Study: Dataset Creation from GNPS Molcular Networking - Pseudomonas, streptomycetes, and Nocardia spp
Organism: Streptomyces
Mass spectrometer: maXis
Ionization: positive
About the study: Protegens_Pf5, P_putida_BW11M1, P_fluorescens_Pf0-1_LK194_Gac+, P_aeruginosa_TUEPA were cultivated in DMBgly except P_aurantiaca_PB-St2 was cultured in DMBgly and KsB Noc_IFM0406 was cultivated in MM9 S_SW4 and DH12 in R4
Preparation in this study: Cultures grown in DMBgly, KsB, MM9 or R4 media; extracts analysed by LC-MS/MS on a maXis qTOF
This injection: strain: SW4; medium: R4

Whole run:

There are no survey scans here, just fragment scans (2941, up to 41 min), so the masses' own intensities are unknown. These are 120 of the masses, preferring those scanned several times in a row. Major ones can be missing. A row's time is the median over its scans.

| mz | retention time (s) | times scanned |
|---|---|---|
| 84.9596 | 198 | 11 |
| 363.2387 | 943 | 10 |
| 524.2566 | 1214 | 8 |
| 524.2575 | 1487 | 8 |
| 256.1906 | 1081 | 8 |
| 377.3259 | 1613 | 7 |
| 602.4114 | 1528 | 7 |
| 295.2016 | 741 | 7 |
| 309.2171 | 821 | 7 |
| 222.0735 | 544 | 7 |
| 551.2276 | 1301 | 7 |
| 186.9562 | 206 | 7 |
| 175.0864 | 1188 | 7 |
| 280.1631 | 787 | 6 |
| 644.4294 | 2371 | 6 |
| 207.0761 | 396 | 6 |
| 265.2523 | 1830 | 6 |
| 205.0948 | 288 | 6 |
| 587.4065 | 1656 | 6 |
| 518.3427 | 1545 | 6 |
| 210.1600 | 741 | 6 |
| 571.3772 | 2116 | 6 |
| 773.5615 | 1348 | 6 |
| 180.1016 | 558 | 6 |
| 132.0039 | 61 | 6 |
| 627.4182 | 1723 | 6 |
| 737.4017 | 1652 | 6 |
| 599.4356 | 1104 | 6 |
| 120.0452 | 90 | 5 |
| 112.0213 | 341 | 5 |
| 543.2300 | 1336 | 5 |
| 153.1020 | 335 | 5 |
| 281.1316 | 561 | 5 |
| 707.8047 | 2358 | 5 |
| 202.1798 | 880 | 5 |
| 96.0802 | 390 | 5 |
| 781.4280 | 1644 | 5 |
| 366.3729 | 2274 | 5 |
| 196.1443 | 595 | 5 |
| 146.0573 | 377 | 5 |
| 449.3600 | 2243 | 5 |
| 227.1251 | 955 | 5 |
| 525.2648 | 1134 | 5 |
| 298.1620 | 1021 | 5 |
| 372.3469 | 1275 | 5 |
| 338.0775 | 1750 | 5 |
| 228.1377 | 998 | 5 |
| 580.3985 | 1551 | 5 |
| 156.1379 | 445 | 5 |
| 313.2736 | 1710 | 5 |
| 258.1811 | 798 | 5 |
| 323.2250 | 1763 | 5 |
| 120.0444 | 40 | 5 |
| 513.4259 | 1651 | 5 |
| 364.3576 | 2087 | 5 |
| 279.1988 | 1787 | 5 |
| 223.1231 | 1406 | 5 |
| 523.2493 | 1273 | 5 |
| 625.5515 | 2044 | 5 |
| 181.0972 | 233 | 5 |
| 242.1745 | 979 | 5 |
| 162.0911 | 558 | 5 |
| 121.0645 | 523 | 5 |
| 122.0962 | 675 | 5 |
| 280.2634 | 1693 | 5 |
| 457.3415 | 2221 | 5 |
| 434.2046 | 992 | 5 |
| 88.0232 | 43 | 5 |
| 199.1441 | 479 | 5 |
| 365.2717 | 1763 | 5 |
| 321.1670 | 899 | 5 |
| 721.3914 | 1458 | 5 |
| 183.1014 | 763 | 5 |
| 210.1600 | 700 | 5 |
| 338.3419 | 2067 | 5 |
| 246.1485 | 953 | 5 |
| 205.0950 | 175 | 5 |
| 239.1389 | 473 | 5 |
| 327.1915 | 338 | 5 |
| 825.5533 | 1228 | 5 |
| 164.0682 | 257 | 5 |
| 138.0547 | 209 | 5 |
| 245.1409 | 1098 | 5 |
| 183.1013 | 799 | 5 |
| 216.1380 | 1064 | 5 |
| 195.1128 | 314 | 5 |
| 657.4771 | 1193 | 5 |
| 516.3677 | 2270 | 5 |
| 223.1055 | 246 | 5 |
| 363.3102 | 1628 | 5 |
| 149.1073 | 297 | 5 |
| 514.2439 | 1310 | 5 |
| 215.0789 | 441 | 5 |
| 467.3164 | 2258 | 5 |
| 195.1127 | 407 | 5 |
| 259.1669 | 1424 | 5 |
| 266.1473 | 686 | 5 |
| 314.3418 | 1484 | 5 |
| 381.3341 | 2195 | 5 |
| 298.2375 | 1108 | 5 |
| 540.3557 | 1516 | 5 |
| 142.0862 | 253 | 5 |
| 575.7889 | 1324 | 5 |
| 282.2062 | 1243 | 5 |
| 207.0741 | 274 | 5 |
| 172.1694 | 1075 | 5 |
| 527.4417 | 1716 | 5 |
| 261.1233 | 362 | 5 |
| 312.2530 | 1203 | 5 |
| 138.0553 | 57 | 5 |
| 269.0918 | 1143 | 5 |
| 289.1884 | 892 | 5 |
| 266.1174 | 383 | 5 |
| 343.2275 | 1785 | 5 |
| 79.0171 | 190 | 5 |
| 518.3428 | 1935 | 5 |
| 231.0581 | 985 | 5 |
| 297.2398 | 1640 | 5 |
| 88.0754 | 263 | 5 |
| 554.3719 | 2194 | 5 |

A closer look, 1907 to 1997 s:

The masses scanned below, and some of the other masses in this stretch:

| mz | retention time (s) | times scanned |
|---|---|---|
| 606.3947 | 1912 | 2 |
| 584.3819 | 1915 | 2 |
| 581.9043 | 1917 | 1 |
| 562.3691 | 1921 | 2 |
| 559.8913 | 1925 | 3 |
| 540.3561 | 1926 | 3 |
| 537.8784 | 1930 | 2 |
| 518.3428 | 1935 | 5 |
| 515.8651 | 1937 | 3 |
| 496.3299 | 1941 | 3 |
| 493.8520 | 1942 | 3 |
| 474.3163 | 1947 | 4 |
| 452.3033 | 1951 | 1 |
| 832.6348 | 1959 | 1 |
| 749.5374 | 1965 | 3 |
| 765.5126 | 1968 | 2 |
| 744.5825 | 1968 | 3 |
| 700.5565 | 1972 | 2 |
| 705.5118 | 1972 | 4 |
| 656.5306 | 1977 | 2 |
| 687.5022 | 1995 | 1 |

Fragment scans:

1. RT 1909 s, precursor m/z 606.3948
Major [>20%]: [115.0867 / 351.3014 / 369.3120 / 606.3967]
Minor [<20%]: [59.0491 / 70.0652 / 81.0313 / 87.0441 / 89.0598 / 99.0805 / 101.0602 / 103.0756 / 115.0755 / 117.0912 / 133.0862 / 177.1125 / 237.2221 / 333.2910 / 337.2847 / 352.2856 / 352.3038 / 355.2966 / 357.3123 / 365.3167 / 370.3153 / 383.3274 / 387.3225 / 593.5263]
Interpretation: Fragments with one fitting formula: 133.0862 C6H13O3+, 117.0912 C6H13O2+, 115.0867 C5H11N2O+, 115.0755 C6H11O2+, 103.0756 C5H11O2+, 101.0602 C5H9O2+, 89.0598 C4H9O2+, 87.0441 C4H7O2+, 59.0491 C3H7O+. Possible markers: 133.0862 (polyethylene glycol unit), 89.0598 (polyethylene glycol unit). Candidate ion formulas, none certain: C29H56N3O10+ 0.09.

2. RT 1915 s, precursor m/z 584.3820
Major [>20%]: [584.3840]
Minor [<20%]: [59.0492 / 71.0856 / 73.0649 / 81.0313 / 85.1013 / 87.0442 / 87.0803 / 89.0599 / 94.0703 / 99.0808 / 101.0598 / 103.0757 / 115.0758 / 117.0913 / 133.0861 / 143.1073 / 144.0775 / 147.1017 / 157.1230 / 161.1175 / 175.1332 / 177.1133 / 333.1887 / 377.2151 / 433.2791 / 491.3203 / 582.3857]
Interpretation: Fragments with one fitting formula: 161.1175 C8H17O3+, 157.1230 C9H17O2+, 147.1017 C7H15O3+, 143.1073 C8H15O2+, 133.0861 C6H13O3+, 117.0913 C6H13O2+, 115.0758 C6H11O2+, 103.0757 C5H11O2+, 101.0598 C5H9O2+, 99.0808 C6H11O+, 89.0599 C4H9O2+, 87.0803 C5H11O+, 87.0442 C4H7O2+, 85.1013 C6H13+, 73.0649 C4H9O+, 71.0856 C5H11+, 59.0492 C3H7O+. Possible markers: 133.0861 (polyethylene glycol unit), 89.0599 (polyethylene glycol unit).

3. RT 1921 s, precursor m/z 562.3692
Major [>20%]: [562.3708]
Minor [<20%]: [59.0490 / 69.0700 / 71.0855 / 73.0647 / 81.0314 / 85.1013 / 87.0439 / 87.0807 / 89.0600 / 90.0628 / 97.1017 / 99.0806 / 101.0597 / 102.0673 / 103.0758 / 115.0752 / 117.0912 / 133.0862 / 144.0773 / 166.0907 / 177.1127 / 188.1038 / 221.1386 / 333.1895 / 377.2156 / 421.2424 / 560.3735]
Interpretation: Fragments with one fitting formula: 144.0773 C5H10N3O2+, 133.0862 C6H13O3+, 117.0912 C6H13O2+, 115.0752 C6H11O2+, 103.0758 C5H11O2+, 101.0597 C5H9O2+, 99.0806 C6H11O+, 97.1017 C7H13+, 89.0600 C4H9O2+, 87.0807 C5H11O+, 87.0439 C4H7O2+, 85.1013 C6H13+, 73.0647 C4H9O+, 71.0855 C5H11+, 69.0700 C5H9+, 59.0490 C3H7O+. Possible markers: 133.0862 (polyethylene glycol unit), 89.0600 (polyethylene glycol unit).

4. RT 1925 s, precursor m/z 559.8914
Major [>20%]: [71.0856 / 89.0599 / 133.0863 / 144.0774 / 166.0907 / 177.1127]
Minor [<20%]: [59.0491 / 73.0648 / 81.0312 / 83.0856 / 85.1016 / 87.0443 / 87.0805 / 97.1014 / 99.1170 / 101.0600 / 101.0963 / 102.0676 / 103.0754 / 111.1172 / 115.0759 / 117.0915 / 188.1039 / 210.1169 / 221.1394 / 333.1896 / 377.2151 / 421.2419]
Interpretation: Fragments with one fitting formula: 133.0863 C6H13O3+, 117.0915 C6H13O2+, 115.0759 C6H11O2+, 111.1172 C8H15+, 103.0754 C5H11O2+, 101.0963 C6H13O+, 101.0600 C5H9O2+, 99.1170 C7H15+, 97.1014 C7H13+, 89.0599 C4H9O2+, 87.0805 C5H11O+, 87.0443 C4H7O2+, 85.1016 C6H13+, 83.0856 C6H11+, 73.0648 C4H9O+, 71.0856 C5H11+, 59.0491 C3H7O+. Possible markers: 133.0863 (polyethylene glycol unit), 89.0599 (polyethylene glycol unit).

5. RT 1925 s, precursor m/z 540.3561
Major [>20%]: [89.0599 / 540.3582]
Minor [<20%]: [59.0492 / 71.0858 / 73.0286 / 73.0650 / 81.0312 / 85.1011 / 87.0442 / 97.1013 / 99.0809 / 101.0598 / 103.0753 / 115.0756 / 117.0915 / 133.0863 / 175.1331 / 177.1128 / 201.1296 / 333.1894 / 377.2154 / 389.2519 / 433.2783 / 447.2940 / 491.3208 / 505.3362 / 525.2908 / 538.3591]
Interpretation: Fragments with one fitting formula: 133.0863 C6H13O3+, 117.0915 C6H13O2+, 115.0756 C6H11O2+, 103.0753 C5H11O2+, 101.0598 C5H9O2+, 99.0809 C6H11O+, 97.1013 C7H13+, 89.0599 C4H9O2+, 87.0442 C4H7O2+, 85.1011 C6H13+, 73.0650 C4H9O+, 73.0286 C3H5O2+, 71.0858 C5H11+, 59.0492 C3H7O+. Possible markers: 133.0863 (polyethylene glycol unit), 89.0599 (polyethylene glycol unit).

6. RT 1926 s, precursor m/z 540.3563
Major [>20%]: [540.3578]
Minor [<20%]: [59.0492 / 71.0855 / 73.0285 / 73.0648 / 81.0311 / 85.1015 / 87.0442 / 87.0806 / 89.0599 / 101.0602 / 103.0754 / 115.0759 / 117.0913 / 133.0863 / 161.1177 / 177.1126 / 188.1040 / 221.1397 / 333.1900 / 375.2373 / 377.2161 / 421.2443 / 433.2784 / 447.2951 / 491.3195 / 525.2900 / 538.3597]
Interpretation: Fragments with one fitting formula: 161.1177 C8H17O3+, 133.0863 C6H13O3+, 117.0913 C6H13O2+, 115.0759 C6H11O2+, 103.0754 C5H11O2+, 101.0602 C5H9O2+, 89.0599 C4H9O2+, 87.0806 C5H11O+, 87.0442 C4H7O2+, 85.1015 C6H13+, 73.0648 C4H9O+, 73.0285 C3H5O2+, 71.0855 C5H11+, 59.0492 C3H7O+. Possible markers: 133.0863 (polyethylene glycol unit), 89.0599 (polyethylene glycol unit).

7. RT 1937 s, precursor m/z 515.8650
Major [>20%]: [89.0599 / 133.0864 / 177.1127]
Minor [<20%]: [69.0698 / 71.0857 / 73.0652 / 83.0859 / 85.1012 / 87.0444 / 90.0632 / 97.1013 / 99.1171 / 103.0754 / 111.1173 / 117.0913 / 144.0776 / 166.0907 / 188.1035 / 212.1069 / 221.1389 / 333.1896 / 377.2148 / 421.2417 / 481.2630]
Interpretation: Fragments with one fitting formula: 133.0864 C6H13O3+, 117.0913 C6H13O2+, 99.1171 C7H15+, 97.1013 C7H13+, 89.0599 C4H9O2+, 87.0444 C4H7O2+, 85.1012 C6H13+, 83.0859 C6H11+, 73.0652 C4H9O+, 71.0857 C5H11+, 69.0698 C5H9+. Possible markers: 133.0864 (polyethylene glycol unit), 89.0599 (polyethylene glycol unit).

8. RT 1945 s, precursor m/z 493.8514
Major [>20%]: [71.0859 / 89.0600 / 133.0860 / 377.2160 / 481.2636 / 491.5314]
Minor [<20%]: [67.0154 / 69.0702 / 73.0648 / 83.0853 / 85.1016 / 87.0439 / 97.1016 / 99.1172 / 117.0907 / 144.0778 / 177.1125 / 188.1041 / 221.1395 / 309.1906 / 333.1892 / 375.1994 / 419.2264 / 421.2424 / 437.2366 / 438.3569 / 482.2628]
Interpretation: Fragments with one fitting formula: 133.0860 C6H13O3+, 97.1016 C7H13+, 89.0600 C4H9O2+, 87.0439 C4H7O2+, 85.1016 C6H13+, 83.0853 C6H11+, 71.0859 C5H11+, 69.0702 C5H9+. Possible markers: 133.0860 (polyethylene glycol unit), 89.0600 (polyethylene glycol unit).

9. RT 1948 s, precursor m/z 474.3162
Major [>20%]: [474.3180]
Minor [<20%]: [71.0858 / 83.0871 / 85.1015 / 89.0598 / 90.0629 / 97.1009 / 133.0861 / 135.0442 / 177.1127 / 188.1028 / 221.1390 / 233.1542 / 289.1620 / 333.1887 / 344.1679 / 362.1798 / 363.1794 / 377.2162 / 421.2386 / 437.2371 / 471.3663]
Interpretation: Fragments with one fitting formula: 133.0861 C6H13O3+, 97.1009 C7H13+, 89.0598 C4H9O2+, 85.1015 C6H13+, 71.0858 C5H11+. Possible markers: 133.0861 (polyethylene glycol unit), 89.0598 (polyethylene glycol unit).

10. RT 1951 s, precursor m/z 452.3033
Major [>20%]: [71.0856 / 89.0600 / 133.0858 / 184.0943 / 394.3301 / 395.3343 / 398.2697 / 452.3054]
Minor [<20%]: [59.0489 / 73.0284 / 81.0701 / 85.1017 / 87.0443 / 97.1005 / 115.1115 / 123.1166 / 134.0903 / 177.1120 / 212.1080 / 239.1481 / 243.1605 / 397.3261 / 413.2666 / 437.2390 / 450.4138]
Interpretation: Fragments with one fitting formula: 133.0858 C6H13O3+, 123.1166 C9H15+, 89.0600 C4H9O2+, 87.0443 C4H7O2+, 85.1017 C6H13+, 81.0701 C6H9+, 73.0284 C3H5O2+, 71.0856 C5H11+, 59.0489 C3H7O+. Possible markers: 133.0858 (polyethylene glycol unit), 89.0600 (polyethylene glycol unit).

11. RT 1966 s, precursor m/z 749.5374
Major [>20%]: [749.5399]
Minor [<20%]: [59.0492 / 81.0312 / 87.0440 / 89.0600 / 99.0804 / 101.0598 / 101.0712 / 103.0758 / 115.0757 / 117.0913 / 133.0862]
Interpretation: [M+Na]+ of C38H78O12; a weak lead is CCCCCCCCCCCCCCCCOCCOCCOCCOCCOCCOCCOCCOCCOCCOCCOCCO or something close to it. Likely class: Organooxygen compounds. Another ion of the same compound would help confirm this.
Peaks:
- 749.5399: C38H78NaO12+ (precursor)
- 133.0862: C6H13O3+
- 117.0913: C6H13O2+
- 115.0757: C6H11O2+
- 103.0758: C5H11O2+
- 101.0598: C5H9O2+
- 99.0804: C6H11O+
- 89.0600: C4H9O2+
- 87.0440: C4H7O2+
- 81.0312: C3H6NaO+
- 59.0492: C3H7O+

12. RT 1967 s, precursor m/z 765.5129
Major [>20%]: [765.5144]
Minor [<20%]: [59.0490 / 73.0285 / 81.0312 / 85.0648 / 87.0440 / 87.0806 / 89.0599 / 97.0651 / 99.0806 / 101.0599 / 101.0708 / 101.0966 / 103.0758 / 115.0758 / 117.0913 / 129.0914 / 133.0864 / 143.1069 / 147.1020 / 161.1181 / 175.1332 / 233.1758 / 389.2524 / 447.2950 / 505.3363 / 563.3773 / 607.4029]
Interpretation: Comes out with scan 11, and together they fit one molecule, C38H78O12, as [M+Na]+ there and [M+K]+ here. [M+K]+ of C38H78O12; a weak lead is CCCCCCCCCCCCCCCCOCCOCCOCCOCCOCCOCCOCCOCCOCCOCCOCCO or something close to it. Likely class: Organooxygen compounds. Another ion of the same compound would help confirm this.
Peaks:
- 765.5144: C38H78KO12+ (precursor)
- 233.1758: C12H25O4+
- 175.1332: C9H19O3+
- 161.1181: C8H17O3+
- 147.1020: C7H15O3+
- 143.1069: C8H15O2+
- 133.0864: C6H13O3+
- 129.0914: C7H13O2+
- 117.0913: C6H13O2+
- 115.0758: C6H11O2+
- 103.0758: C5H11O2+
- 101.0966: C6H13O+
- 101.0599: C5H9O2+
- 99.0806: C6H11O+
- 97.0651: C6H9O+
- 89.0599: C4H9O2+
- 87.0806: C5H11O+
- 87.0440: C4H7O2+
- 85.0648: C5H9O+
- 73.0285: C3H5O2+
- 59.0490: C3H7O+

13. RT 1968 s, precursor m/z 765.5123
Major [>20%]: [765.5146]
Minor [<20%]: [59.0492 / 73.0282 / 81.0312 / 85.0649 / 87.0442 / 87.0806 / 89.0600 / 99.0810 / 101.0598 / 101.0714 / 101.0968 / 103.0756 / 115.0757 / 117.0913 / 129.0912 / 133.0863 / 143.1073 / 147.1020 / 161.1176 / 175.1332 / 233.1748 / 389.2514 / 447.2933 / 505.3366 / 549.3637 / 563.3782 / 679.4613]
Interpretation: Comes out with scan 11, and together they fit one molecule, C38H78O12, as [M+Na]+ there and [M+K]+ here. [M+K]+ of C38H78O12; a weak lead is CCCCCCCCCCCCCCCCOCCOCCOCCOCCOCCOCCOCCOCCOCCOCCOCCO or something close to it. Another ion of the same compound would help confirm this.
Peaks:
- 765.5146: C38H78KO12+ (precursor)
- 233.1748: C12H25O4+
- 175.1332: C9H19O3+
- 161.1176: C8H17O3+
- 147.1020: C7H15O3+
- 143.1073: C8H15O2+
- 133.0863: C6H13O3+
- 129.0912: C7H13O2+
- 117.0913: C6H13O2+
- 115.0757: C6H11O2+
- 103.0756: C5H11O2+
- 101.0968: C6H13O+
- 101.0598: C5H9O2+
- 99.0810: C6H11O+
- 89.0600: C4H9O2+
- 87.0806: C5H11O+
- 87.0442: C4H7O2+
- 85.0649: C5H9O+
- 73.0282: C3H5O2+
- 59.0492: C3H7O+

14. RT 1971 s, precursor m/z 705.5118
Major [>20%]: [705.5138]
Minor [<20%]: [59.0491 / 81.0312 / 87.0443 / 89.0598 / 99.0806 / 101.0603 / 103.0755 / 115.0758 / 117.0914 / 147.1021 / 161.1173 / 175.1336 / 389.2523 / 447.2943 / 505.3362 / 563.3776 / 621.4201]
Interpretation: Ion C36H74NaO11+, likely [M+Na]+ of C36H74O11; structure open. Likely class: Organooxygen compounds. Another ion of the same compound would help confirm this.
Peaks:
- 705.5138: C36H74NaO11+ (precursor)
- 621.4201: C30H62NaO11+ (loss of C6H12)
- 563.3776: C27H56NaO10+
- 505.3362: C24H50NaO9+
- 447.2943: C21H44NaO8+
- 389.2523: C18H38NaO7+
- 175.1336: C9H19O3+
- 161.1173: C8H17O3+
- 147.1021: C7H15O3+
- 117.0914: C6H13O2+
- 115.0758: C6H11O2+
- 103.0755: C5H11O2+
- 101.0603: C5H9O2+
- 99.0806: C6H11O+
- 89.0598: C4H9O2+
- 87.0443: C4H7O2+
- 81.0312: C3H6NaO+
- 59.0491: C3H7O+

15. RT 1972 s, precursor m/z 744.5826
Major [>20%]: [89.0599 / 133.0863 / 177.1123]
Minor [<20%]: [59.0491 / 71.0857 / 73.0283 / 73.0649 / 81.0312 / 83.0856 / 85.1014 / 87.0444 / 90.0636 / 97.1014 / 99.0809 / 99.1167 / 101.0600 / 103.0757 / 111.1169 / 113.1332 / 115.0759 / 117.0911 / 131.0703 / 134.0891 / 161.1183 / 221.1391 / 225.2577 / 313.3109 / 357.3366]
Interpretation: Appears at about the same time as scan 11, and together they fit one molecule, C38H78O12, as [M+Na]+ there and [M+NH4]+ here. The ion is then C38H82NO12+.
Chance of each structure for C38H78O12 [M+NH4]+:
- CCCCCCCCCCCCCCCCOCCOCCOCCOCCOCCOCCOCCOCCOCCOCCOCCO (0.44)
- other (0.56)
Peaks:
- 357.3366: C22H45O3+
- 313.3109: C20H41O2+
- 225.2577: C16H33+
- 221.1391: C10H21O5+
- 177.1123: C8H17O4+
- 133.0863: C6H13O3+
- 131.0703: C6H11O3+
- 117.0911: C6H13O2+
- 115.0759: C6H11O2+
- 113.1332: C8H17+
- 111.1169: C8H15+
- 103.0757: C5H11O2+
- 101.0600: C5H9O2+
- 99.1167: C7H15+
- 99.0809: C6H11O+
- 97.1014: C7H13+
- 89.0599: C4H9O2+
- 87.0444: C4H7O2+
- 85.1014: C6H13+
- 83.0856: C6H11+
- 73.0649: C4H9O+
- 71.0857: C5H11+
- 59.0491: C3H7O+

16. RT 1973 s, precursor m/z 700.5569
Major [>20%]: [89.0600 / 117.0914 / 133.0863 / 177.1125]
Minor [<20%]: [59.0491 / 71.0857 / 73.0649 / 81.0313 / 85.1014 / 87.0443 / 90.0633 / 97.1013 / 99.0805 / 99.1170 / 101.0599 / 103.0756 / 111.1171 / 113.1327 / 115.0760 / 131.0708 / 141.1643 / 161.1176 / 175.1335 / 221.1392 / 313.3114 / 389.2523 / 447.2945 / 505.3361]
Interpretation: Elutes with scan 14, and the two masses fit one molecule, C36H74O11, as [M+Na]+ there and [M+NH4]+ here. The ion is then C36H78NO11+.
Chance of each structure for C36H74O11 [M+NH4]+:
- CCCCCCCCCCCCCCCCOCCOCCOCCOCCOCCOCCOCCOCCOCCOCCO (0.50)
- other (0.50)
Peaks:
- 313.3114: C20H41O2+
- 221.1392: C10H21O5+
- 177.1125: C8H17O4+
- 161.1176: C8H17O3+
- 141.1643: C10H21+
- 133.0863: C6H13O3+
- 131.0708: C6H11O3+
- 117.0914: C6H13O2+
- 115.0760: C6H11O2+
- 111.1171: C8H15+
- 103.0756: C5H11O2+
- 101.0599: C5H9O2+
- 99.1170: C7H15+
- 99.0805: C6H11O+
- 97.1013: C7H13+
- 89.0600: C4H9O2+
- 87.0443: C4H7O2+
- 85.1014: C6H13+
- 73.0649: C4H9O+
- 71.0857: C5H11+
- 59.0491: C3H7O+

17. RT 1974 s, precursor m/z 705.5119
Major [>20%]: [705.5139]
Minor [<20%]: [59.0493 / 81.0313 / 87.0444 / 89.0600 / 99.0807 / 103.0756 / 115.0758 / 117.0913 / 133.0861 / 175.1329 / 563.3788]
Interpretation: Ion C36H74NaO11+, likely [M+Na]+ of C36H74O11; structure open. Another ion of the same compound would help confirm this.
Peaks:
- 705.5139: C36H74NaO11+ (precursor)
- 563.3788: C27H56NaO10+
- 175.1329: C9H19O3+
- 133.0861: C6H13O3+
- 117.0913: C6H13O2+
- 115.0758: C6H11O2+
- 103.0756: C5H11O2+
- 99.0807: C6H11O+
- 89.0600: C4H9O2+
- 87.0444: C4H7O2+
- 81.0313: C3H6NaO+
- 59.0493: C3H7O+

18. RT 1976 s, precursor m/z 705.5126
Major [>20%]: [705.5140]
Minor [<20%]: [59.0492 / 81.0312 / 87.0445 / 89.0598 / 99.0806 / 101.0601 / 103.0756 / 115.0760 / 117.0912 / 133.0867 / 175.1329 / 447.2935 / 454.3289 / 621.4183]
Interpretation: Ion C36H74NaO11+, likely [M+Na]+ of C36H74O11; structure open. Another ion of the same compound would help confirm this.
Peaks:
- 705.5140: C36H74NaO11+ (precursor)
- 621.4183: C30H62NaO11+ (loss of C6H12)
- 447.2935: C21H44NaO8+
- 175.1329: C9H19O3+
- 133.0867: C6H13O3+
- 117.0912: C6H13O2+
- 115.0760: C6H11O2+
- 103.0756: C5H11O2+
- 101.0601: C5H9O2+
- 99.0806: C6H11O+
- 89.0598: C4H9O2+
- 87.0445: C4H7O2+
- 81.0312: C3H6NaO+
- 59.0492: C3H7O+

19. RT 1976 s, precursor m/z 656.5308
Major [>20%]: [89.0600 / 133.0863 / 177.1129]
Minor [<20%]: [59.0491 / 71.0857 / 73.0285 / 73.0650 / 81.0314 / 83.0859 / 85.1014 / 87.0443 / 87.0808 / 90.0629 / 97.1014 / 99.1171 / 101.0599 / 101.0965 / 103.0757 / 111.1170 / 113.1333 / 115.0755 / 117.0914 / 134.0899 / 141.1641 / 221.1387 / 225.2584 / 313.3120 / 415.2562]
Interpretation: [M+NH4]+ of C34H70O10; a weak lead is CCCCCCCCCCCCCCCCOCCOCCOCCOCCOCCOCCOCCOCCOCCO or something close to it. Likely class: Organooxygen compounds.
Peaks:
- 117.0914: C6H13O2+
- 115.0755: C6H11O2+
- 113.1333: C8H17+
- 111.1170: C8H15+
- 103.0757: C5H11O2+
- 101.0599: C5H9O2+
- 99.1171: C7H15+
- 97.1014: C7H13+
- 87.0443: C4H7O2+
- 85.1014: C6H13+
- 73.0650: C4H9O+
- 71.0857: C5H11+
- 59.0491: C3H7O+

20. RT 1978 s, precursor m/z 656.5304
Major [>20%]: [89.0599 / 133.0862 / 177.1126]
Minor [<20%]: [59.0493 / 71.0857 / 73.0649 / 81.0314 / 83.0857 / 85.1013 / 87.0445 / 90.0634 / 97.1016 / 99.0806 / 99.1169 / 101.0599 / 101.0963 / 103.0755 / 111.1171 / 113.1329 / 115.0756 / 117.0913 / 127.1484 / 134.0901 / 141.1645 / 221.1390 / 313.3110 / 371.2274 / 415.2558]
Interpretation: [M+NH4]+ of C34H70O10; a weak lead is CCCCCCCCCCCCCCCCOCCOCCOCCOCCOCCOCCOCCOCCOCCO or something close to it. Likely class: Organooxygen compounds.
Peaks:
- 313.3110: C20H41O2+
- 117.0913: C6H13O2+
- 113.1329: C8H17+
- 111.1171: C8H15+
- 103.0755: C5H11O2+
- 101.0599: C5H9O2+
- 99.1169: C7H15+
- 97.1016: C7H13+
- 87.0445: C4H7O2+
- 85.1013: C6H13+
- 83.0857: C6H11+
- 73.0649: C4H9O+
- 71.0857: C5H11+
- 59.0493: C3H7O+

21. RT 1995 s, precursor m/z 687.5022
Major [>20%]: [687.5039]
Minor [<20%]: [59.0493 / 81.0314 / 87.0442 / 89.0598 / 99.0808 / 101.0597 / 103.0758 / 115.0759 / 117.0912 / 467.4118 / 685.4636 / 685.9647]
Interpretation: Ion C36H72NaO10+, likely [M+Na]+ of C36H72O10; structure open. Another ion of the same compound would help confirm this.
Peaks:
- 687.5039: C36H72NaO10+ (precursor)
- 467.4118: C29H55O4+
- 117.0912: C6H13O2+
- 115.0759: C6H11O2+
- 103.0758: C5H11O2+
- 101.0597: C5H9O2+
- 99.0808: C6H11O+
- 87.0442: C4H7O2+
- 81.0314: C3H6NaO+
- 59.0493: C3H7O+

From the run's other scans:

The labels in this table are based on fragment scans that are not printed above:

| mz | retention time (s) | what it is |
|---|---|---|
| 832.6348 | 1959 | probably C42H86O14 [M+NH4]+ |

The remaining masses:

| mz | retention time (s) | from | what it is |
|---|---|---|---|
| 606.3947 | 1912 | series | probably an ethoxylated polymer, in a series 44.026 Da apart in neutral mass |
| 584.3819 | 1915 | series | probably an ethoxylated polymer, in a series 44.026 Da apart in neutral mass |
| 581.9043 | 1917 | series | probably an ethoxylated polymer, in a series 44.026 Da apart in neutral mass |
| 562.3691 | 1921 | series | probably an ethoxylated polymer, in a series 44.026 Da apart in neutral mass |
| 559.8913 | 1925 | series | probably an ethoxylated polymer, in a series 44.026 Da apart in neutral mass |
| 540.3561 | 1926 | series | probably an ethoxylated polymer, in a series 44.026 Da apart in neutral mass |
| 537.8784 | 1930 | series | probably an ethoxylated polymer, in a series 44.026 Da apart in neutral mass |
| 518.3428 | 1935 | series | probably an ethoxylated polymer, in a series 44.026 Da apart in neutral mass |
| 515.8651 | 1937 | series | probably an ethoxylated polymer, in a series 44.026 Da apart in neutral mass |
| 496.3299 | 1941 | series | probably an ethoxylated polymer, in a series 44.026 Da apart in neutral mass |
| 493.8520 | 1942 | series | probably an ethoxylated polymer, in a series 44.026 Da apart in neutral mass |
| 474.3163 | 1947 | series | probably an ethoxylated polymer, in a series 44.026 Da apart in neutral mass |
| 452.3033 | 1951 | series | probably an ethoxylated polymer, in a series 44.026 Da apart in neutral mass |
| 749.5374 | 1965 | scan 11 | tentatively CCCCCCCCCCCCCCCCOCCOCCOCCOCCOCCOCCOCCOCCOCCOCCOCCO or an isomer, C38H78O12 [M+Na]+, usually a lab contaminant |
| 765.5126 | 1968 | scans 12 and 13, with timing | probably [M+K]+ of the molecule that gives 749.5374 (C38H78O12), usually a lab contaminant |
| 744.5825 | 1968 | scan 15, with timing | probably [M+NH4]+ of the molecule that gives 749.5374 (C38H78O12), usually a lab contaminant |
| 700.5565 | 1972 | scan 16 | probably C36H74O11 [M+NH4]+ |
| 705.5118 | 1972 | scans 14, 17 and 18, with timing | probably [M+Na]+ of the molecule that gives 700.5565 (C36H74O11) |
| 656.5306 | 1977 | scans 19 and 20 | tentatively CCCCCCCCCCCCCCCCOCCOCCOCCOCCOCCOCCOCCOCCOCCO or an isomer, C34H70O10 [M+NH4]+, usually a lab contaminant |
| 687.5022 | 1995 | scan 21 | probably C36H72O10 [M+Na]+ |

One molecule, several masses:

- At 1965 s, 3 masses probably come from one molecule, tentatively CCCCCCCCCCCCCCCCOCCOCCOCCOCCOCCOCCOCCOCCOCCOCCOCCO or an isomer (C38H78O12), usually a lab contaminant: 749.5374 [M+Na]+, 744.5825 [M+NH4]+ and 765.5126 [M+K]+.
- At 1972 s, 2 masses probably come from one molecule, C36H74O11: 700.5565 [M+NH4]+ and 705.5118 [M+Na]+.